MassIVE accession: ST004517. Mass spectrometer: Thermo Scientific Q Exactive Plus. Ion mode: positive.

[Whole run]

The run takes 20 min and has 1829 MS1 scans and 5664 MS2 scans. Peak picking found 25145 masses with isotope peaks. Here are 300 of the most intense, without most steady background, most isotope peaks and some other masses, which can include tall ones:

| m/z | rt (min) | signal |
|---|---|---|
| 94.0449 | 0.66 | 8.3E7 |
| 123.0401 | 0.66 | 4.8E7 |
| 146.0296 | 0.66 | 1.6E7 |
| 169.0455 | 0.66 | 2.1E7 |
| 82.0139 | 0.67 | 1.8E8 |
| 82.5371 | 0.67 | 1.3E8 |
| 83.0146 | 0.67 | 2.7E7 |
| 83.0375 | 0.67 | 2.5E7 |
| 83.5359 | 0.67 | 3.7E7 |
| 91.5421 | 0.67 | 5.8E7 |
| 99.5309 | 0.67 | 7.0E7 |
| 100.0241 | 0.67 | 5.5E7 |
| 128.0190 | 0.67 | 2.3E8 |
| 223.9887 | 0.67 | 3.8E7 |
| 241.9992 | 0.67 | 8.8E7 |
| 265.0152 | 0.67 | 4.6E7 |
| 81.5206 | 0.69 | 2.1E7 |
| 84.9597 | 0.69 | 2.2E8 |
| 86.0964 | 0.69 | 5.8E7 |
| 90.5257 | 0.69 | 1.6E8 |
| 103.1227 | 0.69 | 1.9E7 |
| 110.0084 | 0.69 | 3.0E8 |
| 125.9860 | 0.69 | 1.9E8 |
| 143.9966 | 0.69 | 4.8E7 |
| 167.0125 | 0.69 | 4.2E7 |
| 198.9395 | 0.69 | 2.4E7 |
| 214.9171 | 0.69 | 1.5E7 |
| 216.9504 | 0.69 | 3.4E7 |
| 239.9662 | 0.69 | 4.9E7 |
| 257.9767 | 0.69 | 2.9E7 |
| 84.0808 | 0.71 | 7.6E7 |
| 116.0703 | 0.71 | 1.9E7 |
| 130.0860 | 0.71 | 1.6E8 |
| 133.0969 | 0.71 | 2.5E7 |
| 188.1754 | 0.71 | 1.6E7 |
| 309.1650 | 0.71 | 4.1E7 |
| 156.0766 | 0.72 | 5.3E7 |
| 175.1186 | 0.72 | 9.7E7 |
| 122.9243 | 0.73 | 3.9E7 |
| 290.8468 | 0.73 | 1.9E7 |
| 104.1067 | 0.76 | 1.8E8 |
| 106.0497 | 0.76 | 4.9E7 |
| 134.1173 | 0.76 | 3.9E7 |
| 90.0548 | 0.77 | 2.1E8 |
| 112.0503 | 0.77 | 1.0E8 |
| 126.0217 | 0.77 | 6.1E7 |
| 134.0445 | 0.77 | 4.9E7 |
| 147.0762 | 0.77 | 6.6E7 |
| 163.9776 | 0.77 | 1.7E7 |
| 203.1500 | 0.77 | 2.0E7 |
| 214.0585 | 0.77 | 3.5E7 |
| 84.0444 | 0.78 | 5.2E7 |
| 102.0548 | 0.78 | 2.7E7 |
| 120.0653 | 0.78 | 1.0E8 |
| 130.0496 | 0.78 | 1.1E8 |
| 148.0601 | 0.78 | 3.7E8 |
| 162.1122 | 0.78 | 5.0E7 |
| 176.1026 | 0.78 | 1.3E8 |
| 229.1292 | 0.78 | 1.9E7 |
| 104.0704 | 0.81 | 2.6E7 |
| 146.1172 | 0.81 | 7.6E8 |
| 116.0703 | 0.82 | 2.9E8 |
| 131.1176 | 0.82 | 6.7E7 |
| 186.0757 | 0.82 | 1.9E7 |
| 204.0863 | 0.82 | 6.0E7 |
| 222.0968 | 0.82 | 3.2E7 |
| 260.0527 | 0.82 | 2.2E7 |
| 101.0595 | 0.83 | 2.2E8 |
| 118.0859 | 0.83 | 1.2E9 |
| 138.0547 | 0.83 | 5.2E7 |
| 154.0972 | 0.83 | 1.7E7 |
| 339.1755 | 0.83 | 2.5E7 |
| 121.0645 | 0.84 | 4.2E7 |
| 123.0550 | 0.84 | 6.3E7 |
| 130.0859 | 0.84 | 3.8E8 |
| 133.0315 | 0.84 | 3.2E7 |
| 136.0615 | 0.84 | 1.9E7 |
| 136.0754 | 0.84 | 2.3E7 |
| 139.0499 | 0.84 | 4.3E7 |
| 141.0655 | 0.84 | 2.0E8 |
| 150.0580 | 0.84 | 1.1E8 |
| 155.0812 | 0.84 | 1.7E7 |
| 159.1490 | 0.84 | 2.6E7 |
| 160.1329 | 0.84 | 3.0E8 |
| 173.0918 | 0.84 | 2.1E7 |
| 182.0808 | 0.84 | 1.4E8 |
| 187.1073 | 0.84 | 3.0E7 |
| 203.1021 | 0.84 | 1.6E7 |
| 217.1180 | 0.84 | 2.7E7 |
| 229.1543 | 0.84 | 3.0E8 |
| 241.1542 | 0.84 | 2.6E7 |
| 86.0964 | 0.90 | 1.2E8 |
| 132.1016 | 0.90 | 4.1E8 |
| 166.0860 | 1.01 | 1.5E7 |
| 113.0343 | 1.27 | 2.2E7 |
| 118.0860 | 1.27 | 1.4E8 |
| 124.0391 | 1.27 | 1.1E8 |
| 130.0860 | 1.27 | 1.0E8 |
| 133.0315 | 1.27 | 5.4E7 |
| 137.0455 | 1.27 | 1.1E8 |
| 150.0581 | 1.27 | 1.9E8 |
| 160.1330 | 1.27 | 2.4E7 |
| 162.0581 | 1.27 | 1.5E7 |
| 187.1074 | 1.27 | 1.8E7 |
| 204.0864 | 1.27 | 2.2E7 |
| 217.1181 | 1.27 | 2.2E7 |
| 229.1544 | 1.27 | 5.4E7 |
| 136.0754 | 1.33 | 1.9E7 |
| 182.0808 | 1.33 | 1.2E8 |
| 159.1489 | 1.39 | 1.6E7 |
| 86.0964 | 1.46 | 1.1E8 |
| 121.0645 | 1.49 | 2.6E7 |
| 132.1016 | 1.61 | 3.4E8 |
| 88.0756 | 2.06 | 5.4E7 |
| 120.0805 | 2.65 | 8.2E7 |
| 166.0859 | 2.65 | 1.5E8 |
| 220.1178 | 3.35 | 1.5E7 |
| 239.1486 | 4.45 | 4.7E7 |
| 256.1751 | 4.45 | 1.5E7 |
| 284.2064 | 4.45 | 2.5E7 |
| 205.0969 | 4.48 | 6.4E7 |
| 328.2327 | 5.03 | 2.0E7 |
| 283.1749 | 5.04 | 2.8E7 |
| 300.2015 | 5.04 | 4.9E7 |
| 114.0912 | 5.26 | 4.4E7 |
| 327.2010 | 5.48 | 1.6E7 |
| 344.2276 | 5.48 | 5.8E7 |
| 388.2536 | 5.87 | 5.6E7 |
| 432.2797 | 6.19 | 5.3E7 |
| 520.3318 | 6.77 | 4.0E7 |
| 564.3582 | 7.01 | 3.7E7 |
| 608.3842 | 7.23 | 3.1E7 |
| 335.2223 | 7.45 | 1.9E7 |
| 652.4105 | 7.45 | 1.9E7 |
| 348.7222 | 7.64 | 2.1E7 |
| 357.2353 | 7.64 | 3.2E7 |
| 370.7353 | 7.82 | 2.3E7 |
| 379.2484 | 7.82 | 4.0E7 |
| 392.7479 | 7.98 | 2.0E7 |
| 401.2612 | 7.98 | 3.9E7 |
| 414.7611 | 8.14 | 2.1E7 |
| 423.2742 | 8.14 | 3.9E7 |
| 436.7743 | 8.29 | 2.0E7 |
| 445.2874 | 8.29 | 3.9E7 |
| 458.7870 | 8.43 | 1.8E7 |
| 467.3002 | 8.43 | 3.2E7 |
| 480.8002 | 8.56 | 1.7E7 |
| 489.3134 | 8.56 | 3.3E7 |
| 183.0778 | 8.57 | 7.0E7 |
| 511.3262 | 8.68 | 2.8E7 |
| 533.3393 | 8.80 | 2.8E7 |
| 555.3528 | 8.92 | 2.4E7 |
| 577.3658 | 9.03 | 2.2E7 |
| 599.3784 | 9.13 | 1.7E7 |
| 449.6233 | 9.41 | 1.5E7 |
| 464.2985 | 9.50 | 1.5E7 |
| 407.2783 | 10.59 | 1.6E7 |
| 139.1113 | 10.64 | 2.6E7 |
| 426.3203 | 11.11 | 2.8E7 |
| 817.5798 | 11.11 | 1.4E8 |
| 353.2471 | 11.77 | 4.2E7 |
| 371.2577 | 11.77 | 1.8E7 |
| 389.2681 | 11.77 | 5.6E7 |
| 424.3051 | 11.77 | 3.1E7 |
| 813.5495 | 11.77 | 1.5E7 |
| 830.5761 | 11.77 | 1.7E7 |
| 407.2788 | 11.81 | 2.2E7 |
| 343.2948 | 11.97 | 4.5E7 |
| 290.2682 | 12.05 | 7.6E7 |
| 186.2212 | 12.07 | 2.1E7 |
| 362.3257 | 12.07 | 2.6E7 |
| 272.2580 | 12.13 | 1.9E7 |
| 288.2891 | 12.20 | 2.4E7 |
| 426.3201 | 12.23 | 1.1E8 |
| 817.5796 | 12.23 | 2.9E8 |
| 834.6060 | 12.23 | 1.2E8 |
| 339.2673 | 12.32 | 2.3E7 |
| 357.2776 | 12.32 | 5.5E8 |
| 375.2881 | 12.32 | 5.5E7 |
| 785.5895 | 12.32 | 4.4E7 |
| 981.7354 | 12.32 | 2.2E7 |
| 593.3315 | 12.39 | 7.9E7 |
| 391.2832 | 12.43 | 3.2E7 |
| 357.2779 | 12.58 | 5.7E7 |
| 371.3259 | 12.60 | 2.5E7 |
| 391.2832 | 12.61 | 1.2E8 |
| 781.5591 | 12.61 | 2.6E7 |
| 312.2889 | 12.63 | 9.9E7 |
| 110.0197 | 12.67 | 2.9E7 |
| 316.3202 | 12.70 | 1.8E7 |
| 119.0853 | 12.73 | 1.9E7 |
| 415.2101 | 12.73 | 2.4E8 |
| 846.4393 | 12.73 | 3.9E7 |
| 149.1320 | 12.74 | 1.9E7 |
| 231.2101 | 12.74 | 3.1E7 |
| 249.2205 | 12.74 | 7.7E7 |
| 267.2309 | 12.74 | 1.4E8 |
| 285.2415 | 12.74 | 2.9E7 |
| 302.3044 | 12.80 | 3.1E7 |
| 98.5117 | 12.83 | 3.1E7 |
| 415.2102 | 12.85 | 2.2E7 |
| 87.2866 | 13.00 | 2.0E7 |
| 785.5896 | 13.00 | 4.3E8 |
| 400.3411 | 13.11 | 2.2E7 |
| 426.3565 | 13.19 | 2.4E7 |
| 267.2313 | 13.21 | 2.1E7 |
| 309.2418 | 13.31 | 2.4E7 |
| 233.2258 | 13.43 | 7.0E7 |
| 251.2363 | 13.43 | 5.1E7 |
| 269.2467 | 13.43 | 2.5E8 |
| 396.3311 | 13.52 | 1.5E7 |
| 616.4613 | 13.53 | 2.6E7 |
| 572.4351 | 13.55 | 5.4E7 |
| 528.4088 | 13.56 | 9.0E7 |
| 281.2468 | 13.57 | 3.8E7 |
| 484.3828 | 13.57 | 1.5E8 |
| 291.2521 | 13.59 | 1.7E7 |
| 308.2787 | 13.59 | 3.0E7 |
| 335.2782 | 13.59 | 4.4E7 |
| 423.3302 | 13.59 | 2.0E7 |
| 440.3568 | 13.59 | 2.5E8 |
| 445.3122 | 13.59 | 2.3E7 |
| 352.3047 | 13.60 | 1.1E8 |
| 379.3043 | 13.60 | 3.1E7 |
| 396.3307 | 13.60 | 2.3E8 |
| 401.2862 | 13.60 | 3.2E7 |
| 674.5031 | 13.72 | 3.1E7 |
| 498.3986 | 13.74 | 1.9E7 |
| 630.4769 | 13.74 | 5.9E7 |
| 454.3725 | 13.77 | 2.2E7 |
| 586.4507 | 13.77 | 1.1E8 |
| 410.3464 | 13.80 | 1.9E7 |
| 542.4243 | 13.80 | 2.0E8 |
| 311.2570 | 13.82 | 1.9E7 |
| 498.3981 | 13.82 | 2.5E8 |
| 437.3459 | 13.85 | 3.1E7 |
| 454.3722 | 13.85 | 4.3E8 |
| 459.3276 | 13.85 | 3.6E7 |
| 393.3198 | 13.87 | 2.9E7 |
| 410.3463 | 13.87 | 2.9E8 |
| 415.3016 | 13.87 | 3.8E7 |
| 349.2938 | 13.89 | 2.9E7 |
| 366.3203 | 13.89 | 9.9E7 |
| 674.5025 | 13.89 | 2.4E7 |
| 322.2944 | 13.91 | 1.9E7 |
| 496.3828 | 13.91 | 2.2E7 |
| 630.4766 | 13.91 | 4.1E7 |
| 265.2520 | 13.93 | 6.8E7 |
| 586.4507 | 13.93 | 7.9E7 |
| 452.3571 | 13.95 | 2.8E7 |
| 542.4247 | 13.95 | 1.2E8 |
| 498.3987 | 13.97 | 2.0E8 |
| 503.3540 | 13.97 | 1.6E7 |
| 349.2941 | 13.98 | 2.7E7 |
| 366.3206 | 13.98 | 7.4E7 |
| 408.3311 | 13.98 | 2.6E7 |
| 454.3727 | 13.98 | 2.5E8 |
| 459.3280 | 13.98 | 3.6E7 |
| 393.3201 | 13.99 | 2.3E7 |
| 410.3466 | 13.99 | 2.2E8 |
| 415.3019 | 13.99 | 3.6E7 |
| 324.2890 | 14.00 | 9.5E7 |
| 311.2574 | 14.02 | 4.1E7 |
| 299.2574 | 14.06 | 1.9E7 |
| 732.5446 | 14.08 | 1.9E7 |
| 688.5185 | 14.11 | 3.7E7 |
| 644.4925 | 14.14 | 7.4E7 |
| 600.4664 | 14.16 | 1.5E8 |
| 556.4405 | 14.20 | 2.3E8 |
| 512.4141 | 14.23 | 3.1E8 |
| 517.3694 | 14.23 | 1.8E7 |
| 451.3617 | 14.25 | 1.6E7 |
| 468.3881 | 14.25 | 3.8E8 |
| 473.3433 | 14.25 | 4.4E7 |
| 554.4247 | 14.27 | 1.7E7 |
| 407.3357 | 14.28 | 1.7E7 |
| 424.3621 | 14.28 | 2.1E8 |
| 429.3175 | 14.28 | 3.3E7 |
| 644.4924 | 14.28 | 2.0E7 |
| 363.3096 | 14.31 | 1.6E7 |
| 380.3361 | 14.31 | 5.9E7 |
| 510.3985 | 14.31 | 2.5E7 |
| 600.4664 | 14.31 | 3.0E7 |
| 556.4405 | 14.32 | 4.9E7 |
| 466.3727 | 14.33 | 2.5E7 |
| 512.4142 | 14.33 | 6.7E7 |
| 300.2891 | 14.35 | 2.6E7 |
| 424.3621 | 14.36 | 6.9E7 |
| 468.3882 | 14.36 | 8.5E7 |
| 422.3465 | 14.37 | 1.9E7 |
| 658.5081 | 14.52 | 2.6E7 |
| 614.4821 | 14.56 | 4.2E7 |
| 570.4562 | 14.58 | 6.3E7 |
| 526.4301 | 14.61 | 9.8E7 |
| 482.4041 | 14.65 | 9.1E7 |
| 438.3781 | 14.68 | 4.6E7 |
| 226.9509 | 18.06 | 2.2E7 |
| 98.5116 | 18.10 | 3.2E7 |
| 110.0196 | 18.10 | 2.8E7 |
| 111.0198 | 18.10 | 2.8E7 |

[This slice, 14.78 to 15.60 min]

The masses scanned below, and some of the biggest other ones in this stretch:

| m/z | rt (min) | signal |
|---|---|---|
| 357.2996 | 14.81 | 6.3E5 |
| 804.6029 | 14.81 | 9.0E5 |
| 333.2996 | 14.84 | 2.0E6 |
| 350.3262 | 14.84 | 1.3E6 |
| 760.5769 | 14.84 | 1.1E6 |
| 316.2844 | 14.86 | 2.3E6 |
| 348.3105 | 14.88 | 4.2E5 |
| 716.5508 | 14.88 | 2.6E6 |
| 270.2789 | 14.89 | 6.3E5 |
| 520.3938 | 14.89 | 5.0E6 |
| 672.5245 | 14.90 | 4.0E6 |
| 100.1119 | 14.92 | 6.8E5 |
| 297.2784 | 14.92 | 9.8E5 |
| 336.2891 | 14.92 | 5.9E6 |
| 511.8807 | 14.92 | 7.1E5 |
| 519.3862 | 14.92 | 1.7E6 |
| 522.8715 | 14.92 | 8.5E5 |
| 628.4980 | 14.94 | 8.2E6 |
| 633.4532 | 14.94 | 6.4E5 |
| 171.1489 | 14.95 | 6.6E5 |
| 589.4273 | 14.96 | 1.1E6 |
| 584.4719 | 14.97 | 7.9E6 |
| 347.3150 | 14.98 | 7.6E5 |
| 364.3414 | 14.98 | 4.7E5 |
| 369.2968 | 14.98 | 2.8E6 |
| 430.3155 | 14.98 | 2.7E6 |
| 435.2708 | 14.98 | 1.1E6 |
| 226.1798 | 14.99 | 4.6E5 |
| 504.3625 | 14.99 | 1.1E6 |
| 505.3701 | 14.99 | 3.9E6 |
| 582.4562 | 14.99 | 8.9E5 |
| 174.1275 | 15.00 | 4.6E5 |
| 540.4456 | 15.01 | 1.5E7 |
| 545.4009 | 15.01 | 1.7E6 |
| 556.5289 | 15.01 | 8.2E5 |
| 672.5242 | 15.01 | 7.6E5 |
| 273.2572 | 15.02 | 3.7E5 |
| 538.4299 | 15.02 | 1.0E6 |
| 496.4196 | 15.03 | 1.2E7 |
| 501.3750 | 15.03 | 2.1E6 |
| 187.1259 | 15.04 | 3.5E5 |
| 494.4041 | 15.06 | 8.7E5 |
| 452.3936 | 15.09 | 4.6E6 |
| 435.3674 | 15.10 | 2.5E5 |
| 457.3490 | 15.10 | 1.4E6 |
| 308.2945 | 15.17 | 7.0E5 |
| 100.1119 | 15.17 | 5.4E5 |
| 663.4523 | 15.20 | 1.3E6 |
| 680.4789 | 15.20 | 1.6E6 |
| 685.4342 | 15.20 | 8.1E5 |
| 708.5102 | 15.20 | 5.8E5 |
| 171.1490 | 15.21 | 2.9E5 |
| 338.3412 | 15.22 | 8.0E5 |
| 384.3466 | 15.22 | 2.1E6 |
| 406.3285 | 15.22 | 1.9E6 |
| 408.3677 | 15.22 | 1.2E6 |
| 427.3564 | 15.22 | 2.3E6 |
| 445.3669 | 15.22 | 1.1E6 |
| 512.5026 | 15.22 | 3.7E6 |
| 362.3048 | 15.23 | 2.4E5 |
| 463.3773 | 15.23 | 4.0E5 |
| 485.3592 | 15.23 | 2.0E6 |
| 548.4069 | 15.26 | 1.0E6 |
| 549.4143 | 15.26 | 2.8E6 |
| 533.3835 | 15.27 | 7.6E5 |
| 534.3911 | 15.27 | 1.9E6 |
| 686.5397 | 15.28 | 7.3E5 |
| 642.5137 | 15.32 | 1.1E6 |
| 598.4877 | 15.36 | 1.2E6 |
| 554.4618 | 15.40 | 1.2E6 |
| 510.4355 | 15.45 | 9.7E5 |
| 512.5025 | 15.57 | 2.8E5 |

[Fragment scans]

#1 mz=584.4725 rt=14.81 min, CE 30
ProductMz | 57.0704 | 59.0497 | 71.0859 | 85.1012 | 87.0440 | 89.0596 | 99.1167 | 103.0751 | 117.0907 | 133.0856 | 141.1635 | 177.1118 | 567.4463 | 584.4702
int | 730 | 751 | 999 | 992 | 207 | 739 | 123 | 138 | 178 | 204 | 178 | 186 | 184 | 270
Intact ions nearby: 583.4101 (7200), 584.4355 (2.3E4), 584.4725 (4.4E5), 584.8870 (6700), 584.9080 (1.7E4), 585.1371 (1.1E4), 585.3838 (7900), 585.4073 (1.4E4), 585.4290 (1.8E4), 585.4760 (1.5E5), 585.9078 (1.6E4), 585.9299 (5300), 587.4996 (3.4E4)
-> C30H66NO9+; most likely C30H62O9 as [M+NH4]+. No structure assigned. Estimated probability 0.95. Class: Organooxygen compounds.
Fragment ions: 57.0704 C4H9+; 59.0497 C3H7O+; 71.0859 C5H11+; 85.1012 C6H13+; 87.0440 C4H7O2+; 89.0596 C4H9O2+; 99.1167 C7H15+; 103.0751 C5H11O2+; 117.0907 C6H13O2+; 141.1635 C10H21+; 177.1118 C8H17O4+; 567.4463 C30H63O9+ (NH3 lost); 584.4702 C30H66NO9+ (precursor)
Structure candidates for C30H62O9 [M+NH4]+, most likely first: 22% CCCCCCCCCCOCC(C)OCC(C)OCC(C)OCC(C)OCCOCCOCCOCCO (in silico); 78% none of these

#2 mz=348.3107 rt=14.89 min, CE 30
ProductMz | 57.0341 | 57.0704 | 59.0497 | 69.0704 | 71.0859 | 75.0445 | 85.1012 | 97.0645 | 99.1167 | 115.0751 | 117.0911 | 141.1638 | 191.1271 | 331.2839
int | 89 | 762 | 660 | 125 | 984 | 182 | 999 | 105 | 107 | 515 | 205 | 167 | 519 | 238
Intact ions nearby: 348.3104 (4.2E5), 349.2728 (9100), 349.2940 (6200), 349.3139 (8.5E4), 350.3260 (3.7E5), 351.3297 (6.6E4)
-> The ion is C19H42NO4+. Estimated probability 0.99.
Fragment ions: 57.0341 C3H5O+; 57.0704 C4H9+; 59.0497 C3H7O+; 69.0704 C5H9+; 71.0859 C5H11+; 75.0445 C3H7O2+; 85.1012 C6H13+; 97.0645 C6H9O+; 99.1167 C7H15+; 115.0751 C6H11O2+; 117.0911 C6H13O2+; 141.1638 C10H21+; 191.1271 C9H19O4+ (C10H23N lost); 331.2839 C19H39O4+ (NH3 lost)

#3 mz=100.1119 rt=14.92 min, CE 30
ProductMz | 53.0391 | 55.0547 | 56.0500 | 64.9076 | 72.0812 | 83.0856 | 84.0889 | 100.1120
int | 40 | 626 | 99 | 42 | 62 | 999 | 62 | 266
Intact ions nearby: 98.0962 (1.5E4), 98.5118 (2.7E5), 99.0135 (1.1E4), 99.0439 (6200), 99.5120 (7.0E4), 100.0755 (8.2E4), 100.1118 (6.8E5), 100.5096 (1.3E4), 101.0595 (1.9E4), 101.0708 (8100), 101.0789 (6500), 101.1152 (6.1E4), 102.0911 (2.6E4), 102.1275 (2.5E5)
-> The ion is C6H14N+. Estimated probability 1.00. Class: Organonitrogen compounds.
Fragment ions: 53.0391 C4H5+; 55.0547 C4H7+ (C2H7N lost); 56.0500 C3H6N+ (C3H8 lost); 72.0812 C4H10N+ (C2H4 lost); 83.0856 C6H11+ (NH3 lost); 100.1120 C6H14N+ (precursor)

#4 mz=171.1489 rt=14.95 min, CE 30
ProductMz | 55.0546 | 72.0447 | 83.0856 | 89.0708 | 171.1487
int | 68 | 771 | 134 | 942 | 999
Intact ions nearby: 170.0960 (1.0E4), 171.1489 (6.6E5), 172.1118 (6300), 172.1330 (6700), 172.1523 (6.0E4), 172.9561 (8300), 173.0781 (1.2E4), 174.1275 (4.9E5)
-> C9H19N2O+; most likely C9H18N2O as [M+H]+. No structure assigned. Estimated probability 0.91.
Fragment ions: 55.0546 C4H7+ (C5H12N2O lost); 72.0447 C3H6NO+ (C6H13N lost); 83.0856 C6H11+ (C3H8N2O lost); 89.0708 C3H9N2O+ (C6H10 lost); 171.1487 C9H19N2O+ (precursor)
Structure candidates for C9H18N2O [M+H]+, most likely first: 28% 3-Cyclohexyl-1,1-dimethylurea, CN(C)C(=O)NC1CCCCC1; 72% none of these

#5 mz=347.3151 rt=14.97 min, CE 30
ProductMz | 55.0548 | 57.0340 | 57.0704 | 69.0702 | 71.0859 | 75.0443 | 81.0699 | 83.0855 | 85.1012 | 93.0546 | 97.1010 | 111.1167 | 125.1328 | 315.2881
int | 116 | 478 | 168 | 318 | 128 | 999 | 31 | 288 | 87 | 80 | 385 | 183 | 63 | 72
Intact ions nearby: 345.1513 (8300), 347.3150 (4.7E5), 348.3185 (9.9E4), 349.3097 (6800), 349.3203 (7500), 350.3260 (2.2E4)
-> The ion is C20H43O4+. Estimated probability 1.00.
Fragment ions: 55.0548 C4H7+; 57.0340 C3H5O+; 57.0704 C4H9+; 69.0702 C5H9+; 71.0859 C5H11+; 75.0443 C3H7O2+; 83.0855 C6H11+; 85.1012 C6H13+; 93.0546 C3H9O3+; 97.1010 C7H13+; 111.1167 C8H15+; 125.1328 C9H17+; 315.2881 C19H39O3+ (CH4O lost)

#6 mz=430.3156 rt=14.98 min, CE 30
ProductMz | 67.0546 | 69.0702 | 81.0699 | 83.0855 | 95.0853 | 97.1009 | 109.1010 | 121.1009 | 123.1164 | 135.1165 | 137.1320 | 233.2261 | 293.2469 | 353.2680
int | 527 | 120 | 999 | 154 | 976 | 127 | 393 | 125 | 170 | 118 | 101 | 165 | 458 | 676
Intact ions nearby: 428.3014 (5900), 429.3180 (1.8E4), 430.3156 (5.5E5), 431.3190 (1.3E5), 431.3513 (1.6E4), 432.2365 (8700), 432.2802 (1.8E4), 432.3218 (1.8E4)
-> Ion formula probably C23H44NO6+. Estimated probability 0.68.
Fragment ions: 67.0546 C5H7+; 69.0702 C5H9+; 81.0699 C6H9+; 83.0855 C6H11+; 95.0853 C7H11+; 97.1009 C7H13+; 109.1010 C8H13+; 121.1009 C9H13+; 123.1164 C9H15+; 135.1165 C10H15+; 137.1320 C10H17+; 233.2261 C17H29+ (C6H15NO6 lost); 293.2469 C19H33O2+ (C4H11NO4 lost); 353.2680 C21H37O4+ (C2H7NO2 lost)

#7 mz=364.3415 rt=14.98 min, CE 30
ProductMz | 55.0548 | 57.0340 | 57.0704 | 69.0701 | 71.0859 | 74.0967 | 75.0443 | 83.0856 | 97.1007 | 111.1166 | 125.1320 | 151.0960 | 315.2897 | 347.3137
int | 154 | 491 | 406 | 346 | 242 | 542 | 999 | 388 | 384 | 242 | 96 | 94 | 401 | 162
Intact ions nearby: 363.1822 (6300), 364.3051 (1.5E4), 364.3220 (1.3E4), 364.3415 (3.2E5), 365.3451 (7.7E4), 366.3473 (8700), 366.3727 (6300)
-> Comes out with scan 5, and together they fit one molecule, C20H42O4, as [M+H]+ there and [M+NH4]+ here. That would make the ion C20H46NO4+.
Fragment ions: 55.0548 C4H7+; 57.0340 C3H5O+; 57.0704 C4H9+; 69.0701 C5H9+; 71.0859 C5H11+; 75.0443 C3H7O2+; 83.0856 C6H11+; 97.1007 C7H13+; 111.1166 C8H15+; 125.1320 C9H17+; 151.0960 C6H15O4+; 315.2897 C19H39O3+; 347.3137 C20H43O4+ (NH3 lost)

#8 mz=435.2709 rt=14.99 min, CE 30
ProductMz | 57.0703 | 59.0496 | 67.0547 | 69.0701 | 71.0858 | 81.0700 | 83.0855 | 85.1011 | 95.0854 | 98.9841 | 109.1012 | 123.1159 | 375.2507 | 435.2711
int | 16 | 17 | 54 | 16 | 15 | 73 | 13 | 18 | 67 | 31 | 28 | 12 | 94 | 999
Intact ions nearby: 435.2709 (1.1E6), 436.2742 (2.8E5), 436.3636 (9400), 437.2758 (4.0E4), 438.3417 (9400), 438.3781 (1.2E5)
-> C23H40NaO6+; most likely C23H40O6 as [M+Na]+. No structure assigned. Estimated probability 0.91.
Fragment ions: 57.0703 C4H9+; 59.0496 C3H7O+; 67.0547 C5H7+; 69.0701 C5H9+; 71.0858 C5H11+; 81.0700 C6H9+; 83.0855 C6H11+; 85.1011 C6H13+; 95.0854 C7H11+; 109.1012 C8H13+; 123.1159 C9H15+; 375.2507 C21H36NaO4+ (C2H4O2 lost); 435.2711 C23H40NaO6+ (precursor)
Structure candidates for C23H40O6 [M+Na]+, most likely first: 23% 2,4-diacetyloxyheptadec-16-enyl acetate, C=CCCCCCCCCCCCC(CC(COC(C)=O)OC(C)=O)OC(C)=O; 77% none of these

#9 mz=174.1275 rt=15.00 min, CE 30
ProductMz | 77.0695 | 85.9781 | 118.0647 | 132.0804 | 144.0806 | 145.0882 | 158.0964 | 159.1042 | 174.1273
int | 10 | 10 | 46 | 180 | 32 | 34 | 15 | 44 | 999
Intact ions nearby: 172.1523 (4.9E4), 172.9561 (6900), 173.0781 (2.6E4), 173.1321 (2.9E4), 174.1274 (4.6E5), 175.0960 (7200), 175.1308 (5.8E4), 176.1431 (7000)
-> C12H15N, seen as [M+H]+. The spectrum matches 2,2,4-Trimethyl-1,2-dihydroquinoline, c1cccc2c1NC(C)(C)C=C2C (MSI level 2). Belongs to Organoheterocyclic compounds / Quinolines and derivatives.
Fragment ions: 118.0647 C8H8N+ (C4H8 lost); 132.0804 C9H10N+ (C3H6 lost); 144.0806 C10H10N+ (C2H6 lost); 145.0882 C10H11N+•; 158.0964 C11H12N+ (CH4 lost); 159.1042 C11H13N+•; 174.1273 C12H16N+ (precursor)

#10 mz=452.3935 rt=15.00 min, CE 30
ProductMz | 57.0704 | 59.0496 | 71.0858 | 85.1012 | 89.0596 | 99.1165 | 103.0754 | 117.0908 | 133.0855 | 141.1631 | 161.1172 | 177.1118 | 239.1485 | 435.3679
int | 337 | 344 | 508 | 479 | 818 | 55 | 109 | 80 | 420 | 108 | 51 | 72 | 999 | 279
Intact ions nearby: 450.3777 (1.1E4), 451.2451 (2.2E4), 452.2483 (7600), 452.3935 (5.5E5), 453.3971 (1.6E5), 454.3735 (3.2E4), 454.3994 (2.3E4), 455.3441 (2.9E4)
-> Tentatively CCCCCCCCCCCCCCOCCOCCOCCOCCOCCO or a related isomer (C24H50O6, [M+NH4]+). Estimated probability 0.53. Class: Organooxygen compounds.
Fragment ions: 57.0704 C4H9+; 59.0496 C3H7O+; 71.0858 C5H11+; 85.1012 C6H13+; 99.1165 C7H15+; 103.0754 C5H11O2+; 117.0908 C6H13O2+; 141.1631 C10H21+; 161.1172 C8H17O3+; 239.1485 C10H23O6+; 435.3679 C24H51O6+ (NH3 lost)

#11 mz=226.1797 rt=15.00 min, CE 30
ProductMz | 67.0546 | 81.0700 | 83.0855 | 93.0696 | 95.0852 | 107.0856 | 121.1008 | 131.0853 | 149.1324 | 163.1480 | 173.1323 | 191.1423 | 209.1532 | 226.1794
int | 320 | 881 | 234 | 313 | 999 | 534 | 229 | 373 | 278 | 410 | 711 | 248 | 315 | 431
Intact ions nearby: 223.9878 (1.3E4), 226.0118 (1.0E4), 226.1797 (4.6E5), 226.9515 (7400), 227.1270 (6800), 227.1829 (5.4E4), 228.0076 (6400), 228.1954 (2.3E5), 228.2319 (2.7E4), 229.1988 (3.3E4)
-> The ion is C13H24NO2+. Estimated probability 1.00.
Fragment ions: 67.0546 C5H7+ (C8H17NO2 lost); 81.0700 C6H9+ (C7H15NO2 lost); 83.0855 C6H11+ (C7H13NO2 lost); 93.0696 C7H9+ (C6H15NO2 lost); 95.0852 C7H11+ (C6H13NO2 lost); 107.0856 C8H11+ (C5H13NO2 lost); 121.1008 C9H13+ (C4H11NO2 lost); 131.0853 C10H11+; 149.1324 C11H17+ (C2H7NO2 lost); 163.1480 C12H19+ (CH5NO2 lost); 173.1323 C13H17+ (2 H2O + NH3 lost); 191.1423 C13H19O+ (H2O + NH3 lost); 209.1532 C13H21O2+ (NH3 lost); 226.1794 C13H24NO2+ (precursor)

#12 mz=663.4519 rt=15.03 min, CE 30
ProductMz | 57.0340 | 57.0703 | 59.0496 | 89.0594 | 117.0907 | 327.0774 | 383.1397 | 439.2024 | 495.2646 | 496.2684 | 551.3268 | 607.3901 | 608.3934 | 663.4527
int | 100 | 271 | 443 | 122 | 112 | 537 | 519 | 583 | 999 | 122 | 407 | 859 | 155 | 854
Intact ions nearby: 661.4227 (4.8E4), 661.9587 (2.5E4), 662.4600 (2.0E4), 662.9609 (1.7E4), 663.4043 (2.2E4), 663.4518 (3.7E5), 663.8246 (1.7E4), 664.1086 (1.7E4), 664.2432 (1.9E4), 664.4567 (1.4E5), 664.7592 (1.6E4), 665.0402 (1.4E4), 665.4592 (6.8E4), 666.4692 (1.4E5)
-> Level 3: C42H63O4P | [M+H]+ | Tris(2,4-di-tert-butylphenyl)phosphate or isomer | CC(C)(C)c1ccc(OP(=O)(Oc2ccc(C(C)(C)C)cc2C(C)(C)C)Oc2ccc(C(C)(C)C)cc2C(C)(C)C)c(C(C)(C)C)c1. (Organic acids and derivatives > Organic phosphoric acids and derivatives).
Fragment ions: 327.0774 C18H16O4P+; 383.1397 C22H24O4P+; 439.2024 C26H32O4P+; 495.2646 C30H40O4P+ (C12H24 lost); 551.3268 C34H48O4P+ (C8H16 lost); 607.3901 C38H56O4P+ (C4H8 lost); 663.4527 C42H64O4P+ (precursor)

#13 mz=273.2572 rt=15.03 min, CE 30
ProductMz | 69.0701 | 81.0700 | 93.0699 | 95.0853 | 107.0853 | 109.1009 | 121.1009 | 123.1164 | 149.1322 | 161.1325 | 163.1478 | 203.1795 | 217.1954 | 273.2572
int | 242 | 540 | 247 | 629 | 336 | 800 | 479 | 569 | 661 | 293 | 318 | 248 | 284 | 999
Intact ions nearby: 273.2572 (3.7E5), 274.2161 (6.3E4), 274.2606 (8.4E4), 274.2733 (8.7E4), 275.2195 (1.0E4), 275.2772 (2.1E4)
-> The ion is C20H33+. Estimated probability 1.00.
Fragment ions: 69.0701 C5H9+; 81.0700 C6H9+ (C14H24 lost); 93.0699 C7H9+ (C13H24 lost); 95.0853 C7H11+ (C13H22 lost); 107.0853 C8H11+ (C12H22 lost); 109.1009 C8H13+ (C12H20 lost); 121.1009 C9H13+ (C11H20 lost); 123.1164 C9H15+ (C11H18 lost); 149.1322 C11H17+ (C9H16 lost); 161.1325 C12H17+ (C8H16 lost); 163.1478 C12H19+ (C8H14 lost); 203.1795 C15H23+ (C5H10 lost); 217.1954 C16H25+ (C4H8 lost); 273.2572 C20H33+ (precursor)

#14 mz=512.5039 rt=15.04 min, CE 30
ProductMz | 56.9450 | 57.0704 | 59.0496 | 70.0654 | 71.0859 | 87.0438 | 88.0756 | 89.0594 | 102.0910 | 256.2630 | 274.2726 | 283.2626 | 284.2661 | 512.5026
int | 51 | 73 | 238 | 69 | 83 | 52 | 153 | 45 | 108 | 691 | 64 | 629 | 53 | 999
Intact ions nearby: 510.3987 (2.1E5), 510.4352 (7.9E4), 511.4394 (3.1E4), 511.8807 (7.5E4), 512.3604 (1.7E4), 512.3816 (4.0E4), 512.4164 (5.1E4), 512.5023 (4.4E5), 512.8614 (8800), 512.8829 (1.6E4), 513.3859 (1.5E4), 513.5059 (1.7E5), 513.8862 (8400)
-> The ion is C32H66NO3+. Estimated probability 0.99.
Fragment ions: 57.0704 C4H9+; 59.0496 C3H7O+; 70.0654 C4H8N+; 71.0859 C5H11+; 87.0438 C4H7O2+; 88.0756 C4H10NO+; 102.0910 C5H12NO+; 256.2630 C16H34NO+; 274.2726 C16H36NO2+; 283.2626 C18H35O2+; 512.5026 C32H66NO3+ (precursor)

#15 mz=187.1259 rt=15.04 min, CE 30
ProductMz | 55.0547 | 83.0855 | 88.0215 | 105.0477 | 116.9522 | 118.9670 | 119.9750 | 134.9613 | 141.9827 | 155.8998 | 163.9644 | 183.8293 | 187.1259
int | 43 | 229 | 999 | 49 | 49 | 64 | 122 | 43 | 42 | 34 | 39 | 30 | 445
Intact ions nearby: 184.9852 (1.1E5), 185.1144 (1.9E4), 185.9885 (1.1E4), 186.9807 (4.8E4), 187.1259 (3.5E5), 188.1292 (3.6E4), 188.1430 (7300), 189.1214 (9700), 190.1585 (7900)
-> Likely 3-cyclohexyl-1,1-dimethylthiourea, CN(C)C(=S)NC1CCCCC1 (C9H18N2S, [M+H]+). Estimated probability 0.73.
Fragment ions: 55.0547 C4H7+ (C5H12N2S lost); 83.0855 C6H11+ from *C1CCCCC1; 88.0215 C3H6NS+ (C6H13N lost); 105.0477 C3H9N2S+ (C6H10 lost); 187.1259 C9H19N2S+ (precursor)
Structure candidates for C9H18N2S [M+H]+, most likely first: 73% 3-cyclohexyl-1,1-dimethylthiourea, CN(C)C(=S)NC1CCCCC1; 27% none of these

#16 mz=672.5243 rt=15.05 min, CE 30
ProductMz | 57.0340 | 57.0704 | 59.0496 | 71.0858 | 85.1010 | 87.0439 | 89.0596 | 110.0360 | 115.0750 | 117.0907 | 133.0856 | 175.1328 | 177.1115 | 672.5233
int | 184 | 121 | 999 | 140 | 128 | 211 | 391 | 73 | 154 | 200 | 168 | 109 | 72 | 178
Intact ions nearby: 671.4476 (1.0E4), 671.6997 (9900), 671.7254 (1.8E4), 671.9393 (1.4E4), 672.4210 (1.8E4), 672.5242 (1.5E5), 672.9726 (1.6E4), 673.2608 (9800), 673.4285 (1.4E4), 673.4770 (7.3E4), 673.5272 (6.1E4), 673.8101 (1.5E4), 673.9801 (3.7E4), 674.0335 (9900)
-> C34H74NO11+; most likely C34H70O11 as [M+NH4]+. No structure assigned. Estimated probability 0.92. Class: Organooxygen compounds.
Fragment ions: 57.0340 C3H5O+; 57.0704 C4H9+; 59.0496 C3H7O+; 71.0858 C5H11+; 85.1010 C6H13+; 87.0439 C4H7O2+; 89.0596 C4H9O2+; 115.0750 C6H11O2+; 117.0907 C6H13O2+; 175.1328 C9H19O3+; 177.1115 C8H17O4+; 672.5233 C34H74NO11+ (precursor)
Structure candidates for C34H70O11 [M+NH4]+, most likely first: 18% CCCCCCCCCCOCC(C)OCC(C)OCC(C)OCC(C)OCCOCCOCCOCCOCCOCCO (in silico); 82% none of these

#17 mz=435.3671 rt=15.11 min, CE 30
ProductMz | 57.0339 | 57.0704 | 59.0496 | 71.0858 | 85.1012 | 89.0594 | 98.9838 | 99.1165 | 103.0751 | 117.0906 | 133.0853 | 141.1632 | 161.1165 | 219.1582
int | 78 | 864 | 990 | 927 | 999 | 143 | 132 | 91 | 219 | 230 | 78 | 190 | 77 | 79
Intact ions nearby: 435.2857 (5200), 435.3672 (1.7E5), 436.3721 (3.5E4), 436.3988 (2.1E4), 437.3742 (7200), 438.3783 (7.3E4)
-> Appears at about the same time as scan 10, and together they fit one molecule, C24H50O6, as [M+NH4]+ there and [M+H]+ here. The ion is then C24H51O6+.
Fragment ions: 57.0339 C3H5O+; 57.0704 C4H9+; 59.0496 C3H7O+; 71.0858 C5H11+; 85.1012 C6H13+; 99.1165 C7H15+; 103.0751 C5H11O2+; 117.0906 C6H13O2+; 141.1632 C10H21+; 161.1165 C8H17O3+; 219.1582 C11H23O4+

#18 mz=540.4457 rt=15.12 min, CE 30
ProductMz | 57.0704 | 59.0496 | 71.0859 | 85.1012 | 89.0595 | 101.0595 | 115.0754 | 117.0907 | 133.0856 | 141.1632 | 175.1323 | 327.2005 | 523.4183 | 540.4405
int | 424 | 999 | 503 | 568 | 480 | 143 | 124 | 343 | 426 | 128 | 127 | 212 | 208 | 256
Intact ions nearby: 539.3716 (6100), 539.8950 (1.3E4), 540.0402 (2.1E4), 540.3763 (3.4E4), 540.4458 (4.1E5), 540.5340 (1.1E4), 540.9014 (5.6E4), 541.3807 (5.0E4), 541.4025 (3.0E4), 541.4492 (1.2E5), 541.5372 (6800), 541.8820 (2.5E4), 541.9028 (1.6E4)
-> C28H62NO8+; most likely C28H58O8 as [M+NH4]+. No structure assigned. Estimated probability 0.95. Class: Organooxygen compounds.
Fragment ions: 57.0704 C4H9+; 59.0496 C3H7O+; 71.0859 C5H11+; 85.1012 C6H13+; 101.0595 C5H9O2+; 115.0754 C6H11O2+; 117.0907 C6H13O2+; 141.1632 C10H21+; 175.1323 C9H19O3+; 327.2005 C14H31O8+; 523.4183 C28H59O8+ (NH3 lost); 540.4405 C28H62NO8+ (precursor)
Structure candidates for C28H58O8 [M+NH4]+, most likely first: 22% CCCCCCCCCCOCC(C)OCC(C)OCC(C)OCC(C)OCCOCCOCCO (in silico); 78% none of these

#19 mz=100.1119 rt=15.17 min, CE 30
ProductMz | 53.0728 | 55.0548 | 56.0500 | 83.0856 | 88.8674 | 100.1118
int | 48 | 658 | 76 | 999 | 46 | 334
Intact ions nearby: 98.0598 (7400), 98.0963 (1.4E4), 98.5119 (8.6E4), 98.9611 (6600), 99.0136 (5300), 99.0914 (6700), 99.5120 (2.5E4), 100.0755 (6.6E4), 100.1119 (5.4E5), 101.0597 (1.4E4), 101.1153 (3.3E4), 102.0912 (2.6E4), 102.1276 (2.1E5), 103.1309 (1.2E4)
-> The ion is C6H14N+. Estimated probability 1.00.
Fragment ions: 55.0548 C4H7+ (C2H7N lost); 56.0500 C3H6N+ (C3H8 lost); 83.0856 C6H11+ (NH3 lost); 100.1118 C6H14N+ (precursor)

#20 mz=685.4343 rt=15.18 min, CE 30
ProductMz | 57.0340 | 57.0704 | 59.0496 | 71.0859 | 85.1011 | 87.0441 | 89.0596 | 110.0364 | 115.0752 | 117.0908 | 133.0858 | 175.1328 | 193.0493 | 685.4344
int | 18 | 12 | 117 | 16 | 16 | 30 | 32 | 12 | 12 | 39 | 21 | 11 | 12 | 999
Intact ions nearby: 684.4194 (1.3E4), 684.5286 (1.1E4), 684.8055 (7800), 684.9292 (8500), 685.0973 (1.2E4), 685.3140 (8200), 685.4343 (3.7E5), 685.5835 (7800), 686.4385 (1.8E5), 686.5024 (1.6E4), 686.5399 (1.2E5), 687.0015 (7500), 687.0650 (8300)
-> Comes out with scan 12, and together they fit one molecule, C42H63O4P, as [M+H]+ there and [M+Na]+ here. [M+Na]+ of C42H63O4P; best candidate, uncertain: Tris(2,4-di-tert-butylphenyl)phosphate, CC(C)(C)c1ccc(OP(=O)(Oc2ccc(C(C)(C)C)cc2C(C)(C)C)Oc2ccc(C(C)(C)C)cc2C(C)(C)C)c(C(C)(C)C)c1. This ion alone may not settle the call. Estimated probability 0.63.
Fragment ions: 57.0340 C3H5O+; 57.0704 C4H9+; 59.0496 C3H7O+; 71.0859 C5H11+; 85.1011 C6H13+; 685.4344 C42H63NaO4P+ (precursor)

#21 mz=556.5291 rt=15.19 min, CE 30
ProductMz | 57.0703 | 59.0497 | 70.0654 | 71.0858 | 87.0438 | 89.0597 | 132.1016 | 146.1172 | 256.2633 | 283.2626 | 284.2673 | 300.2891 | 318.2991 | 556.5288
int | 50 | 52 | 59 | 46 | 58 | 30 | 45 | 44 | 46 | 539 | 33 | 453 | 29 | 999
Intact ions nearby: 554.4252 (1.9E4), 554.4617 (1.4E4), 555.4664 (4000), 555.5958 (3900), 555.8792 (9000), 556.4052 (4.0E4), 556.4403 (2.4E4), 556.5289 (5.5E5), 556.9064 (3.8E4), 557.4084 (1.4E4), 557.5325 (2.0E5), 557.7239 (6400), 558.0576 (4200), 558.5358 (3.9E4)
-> Ion formula probably C34H70NO4+. Estimated probability 0.88.
Fragment ions: 57.0703 C4H9+; 59.0497 C3H7O+; 70.0654 C4H8N+; 71.0858 C5H11+; 87.0438 C4H7O2+; 132.1016 C6H14NO2+; 146.1172 C7H16NO2+; 256.2633 C16H34NO+; 283.2626 C18H35O2+; 300.2891 C18H38NO2+; 318.2991 C18H40NO3+; 556.5288 C34H70NO4+ (precursor)

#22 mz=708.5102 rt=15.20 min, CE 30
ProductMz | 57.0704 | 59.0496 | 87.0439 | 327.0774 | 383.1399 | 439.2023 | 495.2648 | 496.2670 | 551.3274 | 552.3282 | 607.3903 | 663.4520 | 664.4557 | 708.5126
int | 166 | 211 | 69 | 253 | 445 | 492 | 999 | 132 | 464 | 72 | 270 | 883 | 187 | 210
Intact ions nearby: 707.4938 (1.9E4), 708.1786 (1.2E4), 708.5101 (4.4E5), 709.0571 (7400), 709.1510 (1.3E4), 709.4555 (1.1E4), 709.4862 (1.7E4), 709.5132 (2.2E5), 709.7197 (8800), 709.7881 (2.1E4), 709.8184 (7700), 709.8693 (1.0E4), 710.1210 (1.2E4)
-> Precursor loses C2H7N to 663.4520. Fragments with one fitting formula: 87.0439 C4H7O2+, 59.0496 C3H7O+, 57.0704 C4H9+.

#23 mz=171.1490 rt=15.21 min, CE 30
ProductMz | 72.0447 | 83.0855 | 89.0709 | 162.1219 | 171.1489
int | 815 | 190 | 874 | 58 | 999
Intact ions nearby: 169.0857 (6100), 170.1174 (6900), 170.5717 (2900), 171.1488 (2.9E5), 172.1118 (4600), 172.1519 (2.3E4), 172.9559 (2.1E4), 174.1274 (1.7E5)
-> C9H19N2O+; most likely C9H18N2O as [M+H]+. No structure assigned. Estimated probability 0.90.
Fragment ions: 72.0447 C3H6NO+ (C6H13N lost); 83.0855 C6H11+ (C3H8N2O lost); 89.0709 C3H9N2O+ (C6H10 lost); 171.1489 C9H19N2O+ (precursor)
Structure candidates for C9H18N2O [M+H]+, most likely first: 28% 3-Cyclohexyl-1,1-dimethylurea, CN(C)C(=O)NC1CCCCC1; 72% none of these

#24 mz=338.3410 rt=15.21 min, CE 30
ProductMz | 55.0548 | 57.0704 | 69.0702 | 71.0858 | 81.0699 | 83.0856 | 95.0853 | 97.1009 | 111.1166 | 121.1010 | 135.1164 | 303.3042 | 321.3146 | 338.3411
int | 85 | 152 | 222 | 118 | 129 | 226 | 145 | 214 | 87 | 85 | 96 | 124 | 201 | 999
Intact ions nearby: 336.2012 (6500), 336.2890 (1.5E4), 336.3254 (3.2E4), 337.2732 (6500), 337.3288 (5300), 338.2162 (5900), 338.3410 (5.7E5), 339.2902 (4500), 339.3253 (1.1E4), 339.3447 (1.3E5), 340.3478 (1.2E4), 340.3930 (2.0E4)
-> The ion is C22H44NO+. Estimated probability 1.00. Class: Fatty Acyls.
Fragment ions: 55.0548 C4H7+; 57.0704 C4H9+; 69.0702 C5H9+; 71.0858 C5H11+; 81.0699 C6H9+; 83.0856 C6H11+; 95.0853 C7H11+; 97.1009 C7H13+; 111.1166 C8H15+; 121.1010 C9H13+; 135.1164 C10H15+; 303.3042 C22H39+ (H2O + NH3 lost); 321.3146 C22H41O+ (NH3 lost); 338.3411 C22H44NO+ (precursor)

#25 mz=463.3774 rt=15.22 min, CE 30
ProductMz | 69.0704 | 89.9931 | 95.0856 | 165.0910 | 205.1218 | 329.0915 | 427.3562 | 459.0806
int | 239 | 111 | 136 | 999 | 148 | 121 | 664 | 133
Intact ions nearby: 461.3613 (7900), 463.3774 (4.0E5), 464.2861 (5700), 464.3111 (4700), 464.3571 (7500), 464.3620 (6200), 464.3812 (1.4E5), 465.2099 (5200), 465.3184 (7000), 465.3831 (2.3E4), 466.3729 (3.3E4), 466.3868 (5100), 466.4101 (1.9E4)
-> C29H51O4+; most likely C29H50O4 as [M+H]+. No structure assigned. Estimated probability 0.94. Class: Prenol lipids.
Fragment ions: 69.0704 C5H9+; 95.0856 C7H11+; 165.0910 C10H13O2+; 205.1218 C13H17O2+; 427.3562 C29H47O2+ (2 H2O lost)
Structure candidates for C29H50O4 [M+H]+, most likely first: 45% Cc1c(C)c2c(c(C)c1O)CCC(C)(CCCC(C)CCCC(C)(O)CCCC(C)(C)O)O2; 7% Cc1c(C)c2c(c(C)c1O)CCC(C)(CCCC(C)CC(O)CC(C)CCCC(C)(C)O)O2; 4% CC1=C(C)C(=O)C(CCC(C)(O)CCCC(C)CCCC(C)CCCC(C)CO)=C(C)C1=O; 44% none of these

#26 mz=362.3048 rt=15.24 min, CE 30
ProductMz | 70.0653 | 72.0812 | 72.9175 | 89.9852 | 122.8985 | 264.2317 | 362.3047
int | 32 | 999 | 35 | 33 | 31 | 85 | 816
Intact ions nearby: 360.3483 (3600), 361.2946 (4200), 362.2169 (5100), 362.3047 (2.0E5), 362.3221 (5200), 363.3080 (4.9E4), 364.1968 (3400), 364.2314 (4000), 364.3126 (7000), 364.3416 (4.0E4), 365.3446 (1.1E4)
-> The ion is C23H40NO2+. Estimated probability 0.99. Class: Pyrrolidines.
Fragment ions: 72.0812 C4H10N+; 264.2317 C17H30NO+ (C6H10O lost); 362.3047 C23H40NO2+ (precursor)

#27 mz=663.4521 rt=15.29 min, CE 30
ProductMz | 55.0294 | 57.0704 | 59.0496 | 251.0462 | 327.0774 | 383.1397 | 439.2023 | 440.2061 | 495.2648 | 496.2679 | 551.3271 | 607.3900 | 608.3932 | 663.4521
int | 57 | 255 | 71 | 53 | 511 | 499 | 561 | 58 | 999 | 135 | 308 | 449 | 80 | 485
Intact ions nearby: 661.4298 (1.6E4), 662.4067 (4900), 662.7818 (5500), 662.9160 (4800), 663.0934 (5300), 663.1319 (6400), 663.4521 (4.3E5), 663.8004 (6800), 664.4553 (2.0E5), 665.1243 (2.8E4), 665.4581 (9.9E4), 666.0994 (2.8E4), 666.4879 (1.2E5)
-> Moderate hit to Tris(2,4-di-tert-butylphenyl)phosphate, CC(C)(C)c1ccc(OP(=O)(Oc2ccc(C(C)(C)C)cc2C(C)(C)C)Oc2ccc(C(C)(C)C)cc2C(C)(C)C)c(C(C)(C)C)c1; C42H63O4P as [M+H]+. The formula is firmer than the structure. (Organic acids and derivatives > Organic phosphoric acids and derivatives).
Fragment ions: 327.0774 C18H16O4P+; 383.1397 C22H24O4P+; 439.2023 C26H32O4P+; 495.2648 C30H40O4P+ (C12H24 lost); 551.3271 C34H48O4P+ (C8H16 lost); 607.3900 C38H56O4P+ (C4H8 lost); 663.4521 C42H64O4P+ (precursor)

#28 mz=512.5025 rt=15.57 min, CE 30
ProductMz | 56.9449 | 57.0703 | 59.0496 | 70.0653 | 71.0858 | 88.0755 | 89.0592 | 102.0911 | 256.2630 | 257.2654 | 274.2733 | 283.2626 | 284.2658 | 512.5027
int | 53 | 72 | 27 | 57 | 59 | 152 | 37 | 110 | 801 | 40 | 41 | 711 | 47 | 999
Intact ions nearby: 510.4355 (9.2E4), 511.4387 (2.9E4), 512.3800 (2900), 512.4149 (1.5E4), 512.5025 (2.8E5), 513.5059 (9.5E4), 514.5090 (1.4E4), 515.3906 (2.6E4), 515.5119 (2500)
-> The ion is C32H66NO3+. Estimated probability 0.99.
Fragment ions: 57.0703 C4H9+; 70.0653 C4H8N+; 71.0858 C5H11+; 88.0755 C4H10NO+; 102.0911 C5H12NO+; 256.2630 C16H34NO+; 274.2733 C16H36NO2+; 283.2626 C18H35O2+; 512.5027 C32H66NO3+ (precursor)

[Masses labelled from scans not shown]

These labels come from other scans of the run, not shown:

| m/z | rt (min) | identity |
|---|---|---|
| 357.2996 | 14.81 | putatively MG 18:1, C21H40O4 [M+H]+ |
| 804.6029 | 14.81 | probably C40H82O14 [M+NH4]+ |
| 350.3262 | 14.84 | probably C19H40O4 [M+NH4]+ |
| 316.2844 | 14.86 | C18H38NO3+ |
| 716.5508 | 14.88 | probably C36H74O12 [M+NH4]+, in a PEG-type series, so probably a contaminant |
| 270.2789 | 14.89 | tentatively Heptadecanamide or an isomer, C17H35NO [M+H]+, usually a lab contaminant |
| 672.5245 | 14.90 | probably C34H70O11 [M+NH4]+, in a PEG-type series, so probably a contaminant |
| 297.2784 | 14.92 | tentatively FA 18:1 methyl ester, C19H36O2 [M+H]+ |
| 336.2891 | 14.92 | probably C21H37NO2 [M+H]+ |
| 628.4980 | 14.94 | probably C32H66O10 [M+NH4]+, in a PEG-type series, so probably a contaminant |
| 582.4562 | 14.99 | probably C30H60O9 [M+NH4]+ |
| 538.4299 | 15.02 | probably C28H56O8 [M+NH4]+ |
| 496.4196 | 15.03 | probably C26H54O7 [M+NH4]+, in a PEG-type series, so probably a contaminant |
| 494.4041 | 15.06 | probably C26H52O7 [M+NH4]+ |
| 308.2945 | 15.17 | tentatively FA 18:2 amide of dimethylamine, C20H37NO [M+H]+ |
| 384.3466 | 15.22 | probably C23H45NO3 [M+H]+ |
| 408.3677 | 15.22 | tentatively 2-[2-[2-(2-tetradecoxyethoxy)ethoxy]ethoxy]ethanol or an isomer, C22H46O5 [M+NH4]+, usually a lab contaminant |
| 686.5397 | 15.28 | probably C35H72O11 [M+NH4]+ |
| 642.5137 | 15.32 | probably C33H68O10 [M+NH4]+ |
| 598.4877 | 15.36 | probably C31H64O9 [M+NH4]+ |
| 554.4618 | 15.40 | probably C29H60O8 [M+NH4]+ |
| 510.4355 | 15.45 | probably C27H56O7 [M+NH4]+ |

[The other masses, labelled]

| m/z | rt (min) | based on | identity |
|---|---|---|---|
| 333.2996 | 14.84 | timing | probably [M+H]+ of the molecule that gives 350.3262 (C19H40O4) |
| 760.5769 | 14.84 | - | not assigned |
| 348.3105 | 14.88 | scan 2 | C19H42NO4+ |
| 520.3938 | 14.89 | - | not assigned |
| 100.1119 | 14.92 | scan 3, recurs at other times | C6H14N+ (perhaps background, or a peak's tail) |
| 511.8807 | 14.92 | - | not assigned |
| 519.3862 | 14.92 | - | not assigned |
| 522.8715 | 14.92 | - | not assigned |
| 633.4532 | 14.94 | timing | probably [M+Na]+ of the molecule that gives 628.4980 (C32H66O10), in a PEG-type series, so probably a contaminant |
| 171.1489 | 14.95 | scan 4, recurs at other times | probably C9H18N2O [M+H]+ (perhaps background, or a peak's tail) |
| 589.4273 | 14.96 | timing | probably [M+Na]+ of the molecule that gives 584.4719 (C30H62O9), in a PEG-type series, so probably a contaminant |
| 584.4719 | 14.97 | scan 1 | probably C30H62O9 [M+NH4]+, in a PEG-type series, so probably a contaminant |
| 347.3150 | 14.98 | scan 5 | C20H43O4+, which with 369.2968 and 364.3414 fits [M+H]+ of C20H42O4 |
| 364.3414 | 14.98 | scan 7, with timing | probably [M+NH4]+ of the molecule that gives 347.3150 (C20H42O4) |
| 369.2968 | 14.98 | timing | probably [M+Na]+ of the molecule that gives 347.3150 (C20H42O4) |
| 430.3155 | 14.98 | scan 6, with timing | probably [M+NH4]+ of the molecule that gives 435.2708 (C23H40O6) |
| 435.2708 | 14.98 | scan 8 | probably C23H40O6 [M+Na]+ |
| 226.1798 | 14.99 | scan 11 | C13H24NO2+ |
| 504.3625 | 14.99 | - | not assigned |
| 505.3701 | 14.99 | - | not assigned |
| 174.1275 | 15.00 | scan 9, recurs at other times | putatively 2,2,4-Trimethyl-1,2-dihydroquinoline, C12H15N [M+H]+, usually a lab contaminant (perhaps background, or a peak's tail) |
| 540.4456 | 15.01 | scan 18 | probably C28H58O8 [M+NH4]+, in a PEG-type series, so probably a contaminant |
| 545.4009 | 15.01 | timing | probably [M+Na]+ of the molecule that gives 540.4456 (C28H58O8), in a PEG-type series, so probably a contaminant |
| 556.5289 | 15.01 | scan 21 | tentatively C34H70NO4+ |
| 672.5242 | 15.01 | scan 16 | probably C34H70O11 [M+NH4]+ |
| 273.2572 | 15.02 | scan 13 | C20H33+ |
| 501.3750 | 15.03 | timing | probably [M+Na]+ of the molecule that gives 496.4196 (C26H54O7), in a PEG-type series, so probably a contaminant |
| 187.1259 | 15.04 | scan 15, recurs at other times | likely 3-cyclohexyl-1,1-dimethylthiourea, C9H18N2S [M+H]+ (perhaps background, or a peak's tail) |
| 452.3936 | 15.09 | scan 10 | tentatively CCCCCCCCCCCCCCOCCOCCOCCOCCOCCO or an isomer, C24H50O6 [M+NH4]+, usually a lab contaminant |
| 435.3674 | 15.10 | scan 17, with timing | probably [M+H]+ of the molecule that gives 452.3936 (tentatively CCCCCCCCCCCCCCOCCOCCOCCOCCOCCO or an isomer), usually a lab contaminant |
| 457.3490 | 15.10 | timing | probably [M+Na]+ of the molecule that gives 452.3936 (tentatively CCCCCCCCCCCCCCOCCOCCOCCOCCOCCO or an isomer), usually a lab contaminant |
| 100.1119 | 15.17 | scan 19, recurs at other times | C6H14N+ (perhaps background, or a peak's tail) |
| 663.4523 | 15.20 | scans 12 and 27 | tentatively Tris(2,4-di-tert-butylphenyl)phosphate or an isomer, C42H63O4P [M+H]+, usually a lab contaminant |
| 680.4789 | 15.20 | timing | probably [M+NH4]+ of the molecule that gives 663.4523 (tentatively Tris(2,4-di-tert-butylphenyl)phosphate or an isomer), usually a lab contaminant |
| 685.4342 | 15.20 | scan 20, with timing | probably [M+Na]+ of the molecule that gives 663.4523 (tentatively Tris(2,4-di-tert-butylphenyl)phosphate or an isomer), usually a lab contaminant |
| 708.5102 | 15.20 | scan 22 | not assigned |
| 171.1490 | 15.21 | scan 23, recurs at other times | probably C9H18N2O [M+H]+ (perhaps background, or a peak's tail) |
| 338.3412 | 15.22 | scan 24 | C22H44NO+ |
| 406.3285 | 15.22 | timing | probably [M+Na]+ of the molecule that gives 384.3466 (C23H45NO3) |
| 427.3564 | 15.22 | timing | probably [M+H-2H2O]+ of the molecule that gives 463.3773 (C29H50O4) |
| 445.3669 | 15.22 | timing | probably [M+H-H2O]+ of the molecule that gives 463.3773 (C29H50O4) |
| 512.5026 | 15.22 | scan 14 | C32H66NO3+ |
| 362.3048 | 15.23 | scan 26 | C23H40NO2+ |
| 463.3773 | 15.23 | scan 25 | probably C29H50O4 [M+H]+ |
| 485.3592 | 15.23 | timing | probably [M+Na]+ of the molecule that gives 463.3773 (C29H50O4) |
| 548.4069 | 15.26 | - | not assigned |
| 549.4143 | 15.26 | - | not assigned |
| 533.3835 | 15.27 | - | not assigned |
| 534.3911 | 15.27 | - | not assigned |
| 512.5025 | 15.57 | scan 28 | C32H66NO3+ |

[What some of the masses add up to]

- At 14.84 min, 2 masses probably come from one molecule, C19H40O4: 350.3262 [M+NH4]+ and 333.2996 [M+H]+.
- At 14.94 min, 2 masses probably come from one molecule, C32H66O10, in a PEG-type series, so probably a contaminant: 628.4980 [M+NH4]+ and 633.4532 [M+Na]+.
- At 14.97 min, 2 masses probably come from one molecule, C30H62O9, in a PEG-type series, so probably a contaminant: 584.4719 [M+NH4]+ and 589.4273 [M+Na]+.
- At 14.98 min, 2 masses probably come from one molecule, C23H40O6: 435.2708 [M+Na]+ and 430.3155 [M+NH4]+.
- At 14.98 min, 3 masses probably come from one molecule, C20H42O4: 347.3150 [M+H]+, 369.2968 [M+Na]+ and 364.3414 [M+NH4]+.
- At 15.01 min, 2 masses probably come from one molecule, C28H58O8, in a PEG-type series, so probably a contaminant: 540.4456 [M+NH4]+ and 545.4009 [M+Na]+.
- At 15.03 min, 2 masses probably come from one molecule, C26H54O7, in a PEG-type series, so probably a contaminant: 496.4196 [M+NH4]+ and 501.3750 [M+Na]+.
- At 15.09 min, 3 masses probably come from one molecule, tentatively CCCCCCCCCCCCCCOCCOCCOCCOCCOCCO or an isomer (C24H50O6), usually a lab contaminant: 452.3936 [M+NH4]+, 435.3674 [M+H]+ and 457.3490 [M+Na]+.
- At 15.20 min, 3 masses probably come from one molecule, tentatively Tris(2,4-di-tert-butylphenyl)phosphate or an isomer (C42H63O4P), usually a lab contaminant: 663.4523 [M+H]+, 685.4342 [M+Na]+ and 680.4789 [M+NH4]+.
- At 15.22 min, 2 masses probably come from one molecule, C23H45NO3: 384.3466 [M+H]+ and 406.3285 [M+Na]+.
- At 15.23 min, 4 masses probably come from one molecule, C29H50O4: 463.3773 [M+H]+, 485.3592 [M+Na]+, 445.3669 [M+H-H2O]+ and 427.3564 [M+H-2H2O]+.